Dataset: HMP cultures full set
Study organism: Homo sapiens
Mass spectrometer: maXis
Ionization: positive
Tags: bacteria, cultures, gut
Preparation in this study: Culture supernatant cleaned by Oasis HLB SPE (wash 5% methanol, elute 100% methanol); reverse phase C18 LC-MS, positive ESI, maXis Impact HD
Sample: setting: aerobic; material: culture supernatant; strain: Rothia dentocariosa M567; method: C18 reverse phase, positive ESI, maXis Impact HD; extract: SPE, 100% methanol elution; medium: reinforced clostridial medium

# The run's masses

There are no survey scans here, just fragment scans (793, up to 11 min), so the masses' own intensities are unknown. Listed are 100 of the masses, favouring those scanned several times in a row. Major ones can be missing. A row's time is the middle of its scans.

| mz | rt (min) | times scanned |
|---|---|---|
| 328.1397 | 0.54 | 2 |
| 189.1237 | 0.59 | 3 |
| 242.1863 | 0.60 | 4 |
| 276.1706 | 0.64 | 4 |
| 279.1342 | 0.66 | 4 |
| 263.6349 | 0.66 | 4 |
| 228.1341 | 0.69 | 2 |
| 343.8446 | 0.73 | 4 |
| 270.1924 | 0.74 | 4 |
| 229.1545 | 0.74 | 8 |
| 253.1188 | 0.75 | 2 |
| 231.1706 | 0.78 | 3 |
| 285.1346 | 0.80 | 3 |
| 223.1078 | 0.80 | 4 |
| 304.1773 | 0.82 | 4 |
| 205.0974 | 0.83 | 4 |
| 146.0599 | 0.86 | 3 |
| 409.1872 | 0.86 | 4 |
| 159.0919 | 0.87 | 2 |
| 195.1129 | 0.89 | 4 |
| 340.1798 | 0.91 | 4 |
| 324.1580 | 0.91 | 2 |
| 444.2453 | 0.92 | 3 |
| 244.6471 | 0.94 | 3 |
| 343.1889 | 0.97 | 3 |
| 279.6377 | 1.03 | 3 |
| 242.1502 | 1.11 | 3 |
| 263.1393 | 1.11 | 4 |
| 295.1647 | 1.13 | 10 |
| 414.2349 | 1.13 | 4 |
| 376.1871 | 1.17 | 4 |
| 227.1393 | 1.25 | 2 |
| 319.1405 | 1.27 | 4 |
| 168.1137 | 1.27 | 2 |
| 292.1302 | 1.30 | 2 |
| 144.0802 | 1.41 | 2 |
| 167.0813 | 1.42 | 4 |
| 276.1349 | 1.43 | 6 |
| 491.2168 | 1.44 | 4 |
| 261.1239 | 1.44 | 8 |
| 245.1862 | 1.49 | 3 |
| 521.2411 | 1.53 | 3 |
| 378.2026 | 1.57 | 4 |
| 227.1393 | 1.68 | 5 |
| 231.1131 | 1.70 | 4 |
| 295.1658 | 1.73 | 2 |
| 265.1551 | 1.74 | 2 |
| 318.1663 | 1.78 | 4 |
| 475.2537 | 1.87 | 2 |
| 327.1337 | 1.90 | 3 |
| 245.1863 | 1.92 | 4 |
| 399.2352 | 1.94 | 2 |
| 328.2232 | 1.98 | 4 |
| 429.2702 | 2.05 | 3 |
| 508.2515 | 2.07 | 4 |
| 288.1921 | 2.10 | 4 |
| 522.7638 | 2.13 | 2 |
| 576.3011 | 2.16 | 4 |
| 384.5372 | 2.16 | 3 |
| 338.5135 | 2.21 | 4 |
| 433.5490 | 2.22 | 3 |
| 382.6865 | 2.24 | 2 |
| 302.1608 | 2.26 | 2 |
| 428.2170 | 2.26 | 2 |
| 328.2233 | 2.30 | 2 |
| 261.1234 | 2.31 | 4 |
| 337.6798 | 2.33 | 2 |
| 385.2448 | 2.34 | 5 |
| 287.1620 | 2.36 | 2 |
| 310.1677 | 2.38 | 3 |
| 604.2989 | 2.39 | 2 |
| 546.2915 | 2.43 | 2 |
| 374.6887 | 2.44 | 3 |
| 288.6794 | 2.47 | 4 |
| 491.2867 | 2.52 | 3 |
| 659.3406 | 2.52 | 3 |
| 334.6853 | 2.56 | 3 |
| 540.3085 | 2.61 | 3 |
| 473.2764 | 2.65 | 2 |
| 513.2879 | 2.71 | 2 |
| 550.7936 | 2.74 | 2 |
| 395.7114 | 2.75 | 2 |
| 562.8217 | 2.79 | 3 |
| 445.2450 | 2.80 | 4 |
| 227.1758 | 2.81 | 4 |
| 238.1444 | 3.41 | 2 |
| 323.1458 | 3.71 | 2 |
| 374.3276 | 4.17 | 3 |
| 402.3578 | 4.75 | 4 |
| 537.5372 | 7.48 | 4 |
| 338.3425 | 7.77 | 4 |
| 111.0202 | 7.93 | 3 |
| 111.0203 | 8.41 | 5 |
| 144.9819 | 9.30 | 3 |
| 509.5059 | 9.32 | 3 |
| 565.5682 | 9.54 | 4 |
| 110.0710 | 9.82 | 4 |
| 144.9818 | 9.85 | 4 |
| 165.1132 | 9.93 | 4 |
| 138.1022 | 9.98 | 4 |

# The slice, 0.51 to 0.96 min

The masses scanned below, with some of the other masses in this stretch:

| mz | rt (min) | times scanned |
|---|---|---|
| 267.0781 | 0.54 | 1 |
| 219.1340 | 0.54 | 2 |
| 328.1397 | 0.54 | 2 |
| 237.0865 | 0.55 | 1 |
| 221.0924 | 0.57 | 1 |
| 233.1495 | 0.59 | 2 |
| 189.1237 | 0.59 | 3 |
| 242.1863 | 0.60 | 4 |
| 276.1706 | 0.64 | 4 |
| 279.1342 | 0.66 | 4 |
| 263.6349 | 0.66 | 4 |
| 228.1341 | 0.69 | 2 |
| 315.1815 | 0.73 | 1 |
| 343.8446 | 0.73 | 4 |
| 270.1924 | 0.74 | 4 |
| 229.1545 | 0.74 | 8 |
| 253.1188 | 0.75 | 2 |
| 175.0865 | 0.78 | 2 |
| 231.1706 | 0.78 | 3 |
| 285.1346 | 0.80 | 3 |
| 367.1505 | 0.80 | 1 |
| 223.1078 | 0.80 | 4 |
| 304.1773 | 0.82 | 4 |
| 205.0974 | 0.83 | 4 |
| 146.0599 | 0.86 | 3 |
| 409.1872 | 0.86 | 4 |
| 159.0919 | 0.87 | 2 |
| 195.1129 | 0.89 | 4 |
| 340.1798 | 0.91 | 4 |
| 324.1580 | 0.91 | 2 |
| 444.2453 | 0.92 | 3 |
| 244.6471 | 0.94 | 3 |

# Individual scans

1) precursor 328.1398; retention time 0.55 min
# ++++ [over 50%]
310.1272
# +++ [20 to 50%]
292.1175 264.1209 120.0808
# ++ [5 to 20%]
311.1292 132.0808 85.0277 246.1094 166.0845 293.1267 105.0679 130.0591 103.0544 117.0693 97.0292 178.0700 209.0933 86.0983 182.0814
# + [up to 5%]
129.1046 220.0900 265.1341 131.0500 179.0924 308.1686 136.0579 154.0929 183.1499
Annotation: Ion C15H22NO7+, likely [M+H]+ of C15H21NO7; structure open. (p = 0.99).
Fragment ions: 85.0277: C4H5O2+; 97.0292: C5H5O2+; 103.0544: C8H7+; 117.0693: C9H9+; 132.0808: C9H10N+ (C6H12O7 lost); 178.0700: C6H12NO5+ (C9H10O2 lost); 182.0814: C9H12NO3+ (C6H10O4 lost); 292.1175: C15H18NO5+ (2 H2O lost); 310.1272: C15H20NO6+ (H2O lost)
Chance of each structure for C15H21NO7 [M+H]+: O=CC(NC(Cc1ccccc1)C(=O)O)C(O)C(O)C(O)CO, p=0.16; O=CC(O)C(O)C(O)C(O)CNC(Cc1ccccc1)C(=O)O (in silico), p=0.07; other, p=0.77

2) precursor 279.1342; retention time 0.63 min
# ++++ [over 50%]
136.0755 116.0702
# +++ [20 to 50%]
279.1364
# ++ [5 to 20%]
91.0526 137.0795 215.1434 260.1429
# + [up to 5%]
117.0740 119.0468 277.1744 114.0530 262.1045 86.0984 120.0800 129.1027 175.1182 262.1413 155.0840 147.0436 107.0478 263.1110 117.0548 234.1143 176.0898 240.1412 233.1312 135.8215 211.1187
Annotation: [M+H]+, C14H18N2O4, NC(Cc1ccc(O)cc1)C(=O)N1CCCC1C(=O)O, tyrosyl-proline [level 2] Regioisomers cannot be ruled out by MS2.
Fragment ions: 116.0702: C5H10NO2+ (piece *N1CCCC1C(=O)O); 136.0755: C8H10NO+ tyrosine immonium; 147.0436: C9H7O2+ (C5H12N2O2 lost); 279.1364: C14H19N2O4+ precursor

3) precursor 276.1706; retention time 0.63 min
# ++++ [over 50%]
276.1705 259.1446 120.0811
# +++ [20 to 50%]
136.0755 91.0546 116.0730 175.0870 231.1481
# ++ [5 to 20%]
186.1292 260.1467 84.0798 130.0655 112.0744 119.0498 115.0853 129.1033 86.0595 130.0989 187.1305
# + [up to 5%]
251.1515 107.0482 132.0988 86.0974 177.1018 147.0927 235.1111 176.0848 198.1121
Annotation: The ion is C15H22N3O2+. (p = 1.00).
Fragment ions: 84.0798: C5H10N+ (C10H12N2O2 lost); 86.0595: C4H8NO+ (C11H14N2O lost); 91.0546: C7H7+ (C8H15N3O2 lost); 107.0482: C7H7O+ (C8H15N3O lost); 119.0498: C8H7O+ (C7H15N3O lost); 130.0655: C9H8N+ (C6H14N2O2 lost); 136.0755: C8H10NO+ (C7H12N2O lost); 175.0870: C10H11N2O+ (C5H11NO lost); 177.1018: C10H13N2O+ (C5H9NO lost); 231.1481: C14H19N2O+ (CH3NO lost); 259.1446: C15H19N2O2+ (NH3 lost); 276.1705: C15H22N3O2+ precursor
Chance of each structure for C15H21N3O2 [M+H]+: 3-(4-aminobutyl)-6-benzylpiperazine-2,5-dione, NCCCCC1NC(=O)C(Cc2ccccc2)NC1=O, p=0.41; other, p=0.59

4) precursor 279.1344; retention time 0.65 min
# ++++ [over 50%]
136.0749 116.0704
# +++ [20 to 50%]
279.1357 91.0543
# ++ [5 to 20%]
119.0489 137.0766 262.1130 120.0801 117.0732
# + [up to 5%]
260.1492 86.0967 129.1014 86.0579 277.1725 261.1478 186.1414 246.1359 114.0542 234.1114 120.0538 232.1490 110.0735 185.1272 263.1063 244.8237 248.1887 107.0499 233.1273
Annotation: Formula C14H18N2O4, ion [M+H]+. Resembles tyrosyl-proline (NC(Cc1ccc(O)cc1)C(=O)N1CCCC1C(=O)O) but not peak for peak; possibly an isomer.
Fragment ions: 86.0967: C5H12N+ (C9H7NO4 lost); 91.0543: C7H7+ (C7H12N2O4 lost); 114.0542: C5H8NO2+ (C9H11NO2 lost); 116.0704: C5H10NO2+ (C9H9NO2 lost); 119.0489: C8H7O+ (C6H12N2O3 lost); 136.0749: C8H10NO+ (C6H9NO3 lost); 234.1114: C13H16NO3+ (CH3NO lost); 279.1357: C14H19N2O4+ precursor

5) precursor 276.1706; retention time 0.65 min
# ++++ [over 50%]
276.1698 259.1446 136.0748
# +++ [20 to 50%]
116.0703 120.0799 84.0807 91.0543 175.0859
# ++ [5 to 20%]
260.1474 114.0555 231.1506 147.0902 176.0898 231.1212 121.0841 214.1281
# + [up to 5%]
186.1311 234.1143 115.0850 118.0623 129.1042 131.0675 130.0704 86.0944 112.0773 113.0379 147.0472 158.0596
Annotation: The ion is C15H22N3O2+. (p = 0.99). Likely class: Carboxylic acids and derivatives.
Fragment ions: 84.0807: C5H10N+ (C10H12N2O2 lost); 91.0543: C7H7+ (C8H15N3O2 lost); 113.0379: C9H5+ (C6H17N3O2 lost); 114.0555: C5H8NO2+ (C10H14N2 lost); 116.0703: C5H10NO2+ (C10H12N2 lost); 136.0748: C8H10NO+ (C7H12N2O lost); 175.0859: C10H11N2O+ (C5H11NO lost); 259.1446: C15H19N2O2+ (NH3 lost); 276.1698: C15H22N3O2+ precursor
Chance of each structure for C15H21N3O2 [M+H]+: 3-(4-aminobutyl)-6-benzylpiperazine-2,5-dione, NCCCCC1NC(=O)C(Cc2ccccc2)NC1=O, p=0.22; CC(C)C1(C)N=C(C(N)Cc2ccc(O)cc2)NC1=O, p=0.06; other, p=0.72

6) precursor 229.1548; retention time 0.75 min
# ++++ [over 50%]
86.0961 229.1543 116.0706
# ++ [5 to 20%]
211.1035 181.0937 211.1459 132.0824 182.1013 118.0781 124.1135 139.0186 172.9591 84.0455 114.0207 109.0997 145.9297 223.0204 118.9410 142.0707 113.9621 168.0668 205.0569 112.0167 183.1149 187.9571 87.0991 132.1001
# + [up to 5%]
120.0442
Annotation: Ion C11H21N2O3+, likely [M+H]+ of C11H20N2O3; structure open. (p = 0.97). Likely class: Carboxylic acids and derivatives.
Fragment ions: 86.0961: C5H12N+ (C6H9NO3 lost); 116.0706: C5H10NO2+ (C6H11NO lost); 120.0442: C7H6NO+; 229.1543: C11H21N2O3+ precursor
Chance of each structure for C11H20N2O3 [M+H]+: H-Ile-Pro-OH, CCC(C)C(N)C(=O)N1CCCC1C(=O)O, p=0.21; Leucylproline, CC(C)CC(N)C(=O)N1CCCC1C(=O)O, p=0.08; other, p=0.71

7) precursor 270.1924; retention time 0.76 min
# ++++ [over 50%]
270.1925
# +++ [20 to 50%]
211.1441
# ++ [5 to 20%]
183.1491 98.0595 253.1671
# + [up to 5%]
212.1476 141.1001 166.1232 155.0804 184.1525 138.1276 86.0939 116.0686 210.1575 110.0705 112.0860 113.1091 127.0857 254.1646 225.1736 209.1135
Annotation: Ion C12H24N5O2+, likely [M+H]+ of C12H23N5O2; structure open. (p = 0.97).
Fragment ions: 98.0595: C5H8NO+ (C7H16N4O lost); 138.1276: C9H16N+ (C3H8N4O2 lost); 155.0804: C7H11N2O2+ (C5H13N3 lost); 166.1232: C10H16NO+ (C2H8N4O lost); 183.1491: C10H19N2O+ (C2H5N3O lost); 211.1441: C11H19N2O2+ (CH5N3 lost); 270.1925: C12H24N5O2+ precursor
Chance of each structure for C12H23N5O2 [M+H]+: cyclo(L-Leu-Arg), CC(C)CC1NC(=O)C(CCCNC(=N)N)NC1=O, p=0.44; CCC(C)C1NC(=O)C(CCCNC(=N)N)NC1=O (in silico), p=0.07; other, p=0.49

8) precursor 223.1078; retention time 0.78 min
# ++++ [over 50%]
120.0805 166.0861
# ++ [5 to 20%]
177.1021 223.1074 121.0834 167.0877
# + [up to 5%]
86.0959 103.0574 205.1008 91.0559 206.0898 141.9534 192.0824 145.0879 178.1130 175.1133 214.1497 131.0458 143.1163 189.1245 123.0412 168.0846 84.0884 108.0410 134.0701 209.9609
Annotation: Neutral formula C11H14N2O3 ([M+H]+); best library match Glycyl-L-phenylalanine, SMILES NCC(=O)NC(Cc1ccccc1)C(=O)O.
Fragment ions: 131.0458: C4H7N2O3+ (piece *C(NC(=O)CN)C(=O)O); 166.0861: C9H12NO2+ (piece *NC(Cc1ccccc1)C(=O)O); 177.1021: C10H13N2O+ (CH2O2 lost); 223.1074: C11H15N2O3+ precursor

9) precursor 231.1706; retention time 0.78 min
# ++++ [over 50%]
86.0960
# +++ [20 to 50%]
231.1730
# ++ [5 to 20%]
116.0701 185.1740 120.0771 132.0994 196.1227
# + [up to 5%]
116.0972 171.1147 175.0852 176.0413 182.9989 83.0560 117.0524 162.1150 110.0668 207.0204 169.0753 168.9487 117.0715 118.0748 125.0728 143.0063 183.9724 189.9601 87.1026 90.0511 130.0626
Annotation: Ion C11H23N2O3+, likely [M+H]+ of C11H22N2O3; structure open. (p = 0.95). Likely class: Carboxylic acids and derivatives.
Fragment ions: 86.0960: C5H12N+ (C6H11NO3 lost); 116.0701: C5H10NO2+ (C6H13NO lost)

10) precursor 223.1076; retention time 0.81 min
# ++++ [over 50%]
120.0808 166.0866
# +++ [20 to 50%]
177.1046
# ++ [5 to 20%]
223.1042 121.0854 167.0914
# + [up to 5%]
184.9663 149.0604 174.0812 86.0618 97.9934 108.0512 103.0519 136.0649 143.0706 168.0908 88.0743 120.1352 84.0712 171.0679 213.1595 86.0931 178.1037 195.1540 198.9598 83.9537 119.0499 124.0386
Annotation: Level 2: Glycyl-L-phenylalanine | C11H14N2O3 | [M+H]+ | NCC(=O)NC(Cc1ccccc1)C(=O)O.
Fragment ions: 119.0499: C8H7O+ (C3H8N2O2 lost); 149.0604: C9H9O2+ (piece *C(Cc1ccccc1)C(=O)O); 166.0866: C9H12NO2+ (piece *NC(Cc1ccccc1)C(=O)O)

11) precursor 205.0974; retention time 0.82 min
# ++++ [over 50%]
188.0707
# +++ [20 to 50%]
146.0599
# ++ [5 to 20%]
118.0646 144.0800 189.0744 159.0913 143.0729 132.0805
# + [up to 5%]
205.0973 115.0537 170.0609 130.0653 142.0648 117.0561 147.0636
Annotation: Level 2: Tryptophan | C11H12N2O2 | [M+H]+ | NC(Cc1c[nH]c2ccccc12)C(=O)O Could also be O=C(O)CNCc1c[nH]c2ccccc12.
Fragment ions: 115.0537: C9H7+ (C2H6N2O2 lost); 118.0646: C8H8N+ (C3H5NO2 lost); 130.0653: C9H8N+ (C2H5NO2 lost); 132.0805: C9H10N+ (C2H3NO2 lost); 142.0648: C10H8N+ (CH5NO2 lost); 144.0800: C10H10N+ (CH3NO2 lost); 146.0599: C9H8NO+ (C2H5NO lost); 159.0913: C10H11N2+ (CH2O2 lost); 188.0707: C11H10NO2+ (NH3 lost); 205.0973: C11H13N2O2+ precursor

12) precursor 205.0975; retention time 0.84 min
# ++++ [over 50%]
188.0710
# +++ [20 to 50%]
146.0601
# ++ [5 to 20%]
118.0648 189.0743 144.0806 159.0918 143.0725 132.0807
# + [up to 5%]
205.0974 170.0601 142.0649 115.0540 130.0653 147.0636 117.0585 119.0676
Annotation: [M+H]+, C11H12N2O2, NC(Cc1c[nH]c2ccccc12)C(=O)O, Tryptophan [level 2] The spectrum does not separate it from O=C(O)CNCc1c[nH]c2ccccc12.
Fragment ions: 115.0540: C9H7+ (C2H6N2O2 lost); 118.0648: C8H8N+ (C3H5NO2 lost); 130.0653: C9H8N+ (C2H5NO2 lost); 132.0807: C9H10N+ (C2H3NO2 lost); 142.0649: C10H8N+ (CH5NO2 lost); 144.0806: C10H10N+ (CH3NO2 lost); 146.0601: C9H8NO+ (C2H5NO lost); 159.0918: C10H11N2+ (CH2O2 lost); 170.0601: C11H8NO+ (H2O + NH3 lost); 188.0710: C11H10NO2+ (NH3 lost); 205.0974: C11H13N2O2+ precursor

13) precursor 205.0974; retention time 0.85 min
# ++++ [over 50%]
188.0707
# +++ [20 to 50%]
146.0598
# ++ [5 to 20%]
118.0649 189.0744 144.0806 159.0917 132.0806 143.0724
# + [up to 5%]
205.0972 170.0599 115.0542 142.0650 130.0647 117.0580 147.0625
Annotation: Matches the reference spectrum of Tryptophan. Formula C11H12N2O2, ion [M+H]+, structure NC(Cc1c[nH]c2ccccc12)C(=O)O. Alternative with the same formula: O=C(O)CNCc1c[nH]c2ccccc12.
Fragment ions: 115.0542: C9H7+ (C2H6N2O2 lost); 118.0649: C8H8N+ (C3H5NO2 lost); 130.0647: C9H8N+ (C2H5NO2 lost); 132.0806: C9H10N+ (C2H3NO2 lost); 142.0650: C10H8N+ (CH5NO2 lost); 144.0806: C10H10N+ (CH3NO2 lost); 146.0598: C9H8NO+ (C2H5NO lost); 159.0917: C10H11N2+ (CH2O2 lost); 170.0599: C11H8NO+ (H2O + NH3 lost); 188.0707: C11H10NO2+ (NH3 lost); 205.0972: C11H13N2O2+ precursor

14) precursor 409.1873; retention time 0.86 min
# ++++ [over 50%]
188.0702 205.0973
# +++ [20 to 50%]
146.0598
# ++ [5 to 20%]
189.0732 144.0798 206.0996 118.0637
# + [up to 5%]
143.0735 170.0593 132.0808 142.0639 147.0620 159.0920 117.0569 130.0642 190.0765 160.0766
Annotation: Comes out with scan 11, and together they fit one molecule, C11H12N2O2, as [M+H]+ there and [2M+H]+ here. That would make the ion C22H25N4O4+.
Fragment ions: 144.0798: C10H10N+; 146.0598: C9H8NO+; 188.0702: C11H10NO2+; 205.0973: C11H13N2O2+

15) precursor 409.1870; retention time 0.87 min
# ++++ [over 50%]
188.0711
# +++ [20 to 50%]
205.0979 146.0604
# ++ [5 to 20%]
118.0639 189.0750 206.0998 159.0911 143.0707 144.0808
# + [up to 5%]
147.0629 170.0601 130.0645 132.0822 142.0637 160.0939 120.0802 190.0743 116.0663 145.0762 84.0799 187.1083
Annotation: Appears at about the same time as scan 11, and together they fit one molecule, C11H12N2O2, as [M+H]+ there and [2M+H]+ here. The ion is then C22H25N4O4+.
Fragment ions: 143.0707: C7H11O3+; 144.0808: C10H10N+; 146.0604: C9H8NO+; 159.0911: C10H11N2+; 188.0711: C11H10NO2+

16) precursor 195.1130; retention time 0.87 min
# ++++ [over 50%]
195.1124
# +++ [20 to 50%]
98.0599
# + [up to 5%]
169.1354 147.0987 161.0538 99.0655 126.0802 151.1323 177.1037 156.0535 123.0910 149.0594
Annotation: The ion is C10H15N2O2+. (p = 0.92).
Fragment ions: 98.0599: C5H8NO+ (C5H7NO lost); 123.0910: C7H11N2+ (C3H4O2 lost); 149.0594: C9H9O2+ (CH6N2 lost); 195.1124: C10H15N2O2+ precursor

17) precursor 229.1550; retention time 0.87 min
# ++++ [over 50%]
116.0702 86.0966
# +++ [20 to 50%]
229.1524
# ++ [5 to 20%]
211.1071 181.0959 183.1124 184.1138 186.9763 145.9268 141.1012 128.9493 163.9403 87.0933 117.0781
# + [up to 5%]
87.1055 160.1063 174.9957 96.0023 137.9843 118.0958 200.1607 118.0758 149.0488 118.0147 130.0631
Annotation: Ion C11H21N2O3+, likely [M+H]+ of C11H20N2O3; structure open. (p = 0.97). Likely class: Carboxylic acids and derivatives.
Fragment ions: 86.0966: C5H12N+ (C6H9NO3 lost); 116.0702: C5H10NO2+ (C6H11NO lost); 141.1012: C7H13N2O+ (C4H8O2 lost); 181.0959: C9H13N2O2+; 183.1124: C9H15N2O2+ (C2H6O lost); 229.1524: C11H21N2O3+ precursor
Chance of each structure for C11H20N2O3 [M+H]+: H-Ile-Pro-OH, CCC(C)C(N)C(=O)N1CCCC1C(=O)O, p=0.18; Leucylproline, CC(C)CC(N)C(=O)N1CCCC1C(=O)O, p=0.14; other, p=0.68

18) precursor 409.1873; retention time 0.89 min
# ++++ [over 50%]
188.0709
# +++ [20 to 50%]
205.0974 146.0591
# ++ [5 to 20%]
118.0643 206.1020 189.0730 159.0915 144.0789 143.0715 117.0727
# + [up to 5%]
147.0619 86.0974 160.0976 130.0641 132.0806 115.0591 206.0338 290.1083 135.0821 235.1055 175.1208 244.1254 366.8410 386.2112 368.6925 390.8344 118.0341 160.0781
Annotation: Elutes with scan 11, and together they fit one molecule, C11H12N2O2, as [M+H]+ there and [2M+H]+ here. That would make the ion C22H25N4O4+.
Fragment ions: 118.0643: C8H8N+; 146.0591: C9H8NO+; 159.0915: C10H11N2+; 188.0709: C11H10NO2+; 205.0974: C11H13N2O2+

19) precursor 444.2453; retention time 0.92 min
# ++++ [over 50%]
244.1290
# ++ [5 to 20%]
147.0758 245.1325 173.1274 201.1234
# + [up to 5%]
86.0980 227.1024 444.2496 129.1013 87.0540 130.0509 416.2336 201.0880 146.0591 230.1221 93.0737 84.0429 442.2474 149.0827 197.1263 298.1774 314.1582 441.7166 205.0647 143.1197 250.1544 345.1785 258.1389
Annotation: Ion C19H34N5O7+, likely [M+H]+ of C19H33N5O7; structure open. (p = 0.97).
Fragment ions: 147.0758: C5H11N2O3+; 173.1274: C8H17N2O2+; 201.1234: C9H17N2O3+; 244.1290: C10H18N3O4+
Chance of each structure for C19H33N5O7 [M+H]+: CCC(C)C(NC(=O)C(N)CO)C(=O)N1CCCC1C(=O)NC(CCC(N)=O)C(=O)O (in silico), p=0.13; CC(C)CC(NC(=O)C(N)CO)C(=O)N1CCCC1C(=O)NC(CCC(N)=O)C(=O)O (in silico), p=0.06; other, p=0.81

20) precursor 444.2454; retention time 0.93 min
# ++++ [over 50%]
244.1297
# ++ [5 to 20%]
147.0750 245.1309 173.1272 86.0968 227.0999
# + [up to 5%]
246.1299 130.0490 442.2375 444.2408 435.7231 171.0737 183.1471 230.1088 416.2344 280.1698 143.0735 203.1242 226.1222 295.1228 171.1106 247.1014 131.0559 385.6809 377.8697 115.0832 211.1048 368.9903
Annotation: Ion C19H34N5O7+, likely [M+H]+ of C19H33N5O7; structure open. (p = 0.96).
Fragment ions: 86.0968: C5H12N+
Chance of each structure for C19H33N5O7 [M+H]+: CCC(C)C(NC(=O)C(N)CO)C(=O)N1CCCC1C(=O)NC(CCC(N)=O)C(=O)O (in silico), p=0.13; CC(C)CC(NC(=O)C(N)CO)C(=O)N1CCCC1C(=O)NC(CCC(N)=O)C(=O)O (in silico), p=0.06; other, p=0.81

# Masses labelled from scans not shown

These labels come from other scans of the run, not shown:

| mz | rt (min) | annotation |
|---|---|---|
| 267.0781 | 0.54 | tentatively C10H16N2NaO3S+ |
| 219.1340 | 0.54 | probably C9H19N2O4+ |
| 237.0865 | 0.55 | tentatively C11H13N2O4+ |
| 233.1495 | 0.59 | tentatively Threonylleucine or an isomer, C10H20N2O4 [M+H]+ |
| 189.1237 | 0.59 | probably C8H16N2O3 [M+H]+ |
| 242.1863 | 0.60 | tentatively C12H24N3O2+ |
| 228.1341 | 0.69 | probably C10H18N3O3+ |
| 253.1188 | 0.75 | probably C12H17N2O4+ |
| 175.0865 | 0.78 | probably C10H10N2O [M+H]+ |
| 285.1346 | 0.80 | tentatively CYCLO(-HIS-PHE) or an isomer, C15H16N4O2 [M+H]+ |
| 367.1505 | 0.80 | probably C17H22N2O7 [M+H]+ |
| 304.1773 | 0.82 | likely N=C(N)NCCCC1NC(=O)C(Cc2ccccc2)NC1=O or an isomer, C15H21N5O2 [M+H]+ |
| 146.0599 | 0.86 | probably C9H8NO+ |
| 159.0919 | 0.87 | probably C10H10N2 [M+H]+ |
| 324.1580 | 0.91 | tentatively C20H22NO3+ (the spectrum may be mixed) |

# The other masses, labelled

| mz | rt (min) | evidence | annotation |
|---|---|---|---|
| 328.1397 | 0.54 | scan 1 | probably C15H21NO7 [M+H]+ |
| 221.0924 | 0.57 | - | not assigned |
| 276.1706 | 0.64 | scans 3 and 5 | C15H22N3O2+ |
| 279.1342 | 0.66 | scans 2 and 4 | putatively tyrosyl-proline, C14H18N2O4 [M+H]+ |
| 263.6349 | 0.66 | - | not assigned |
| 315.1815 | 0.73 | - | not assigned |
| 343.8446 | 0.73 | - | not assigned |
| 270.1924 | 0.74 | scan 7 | probably C12H23N5O2 [M+H]+ |
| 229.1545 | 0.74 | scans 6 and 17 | probably C11H20N2O3 [M+H]+ |
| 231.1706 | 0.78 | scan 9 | probably C11H22N2O3 [M+H]+ |
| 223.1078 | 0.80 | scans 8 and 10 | putatively Glycyl-L-phenylalanine, C11H14N2O3 [M+H]+ |
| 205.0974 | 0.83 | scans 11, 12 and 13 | putatively Tryptophan or an isomer, C11H12N2O2 [M+H]+ |
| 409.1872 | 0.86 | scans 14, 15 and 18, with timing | probably [2M+H]+ of the molecule that gives 205.0974 (putatively Tryptophan or an isomer) |
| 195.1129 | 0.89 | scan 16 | C10H15N2O2+ |
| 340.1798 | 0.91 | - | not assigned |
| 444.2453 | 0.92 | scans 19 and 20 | probably C19H33N5O7 [M+H]+ |
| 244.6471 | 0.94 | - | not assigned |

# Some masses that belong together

- At 0.83 min, 2 masses probably come from one molecule, putatively Tryptophan or an isomer (C11H12N2O2): 205.0974 [M+H]+ and 409.1872 [2M+H]+.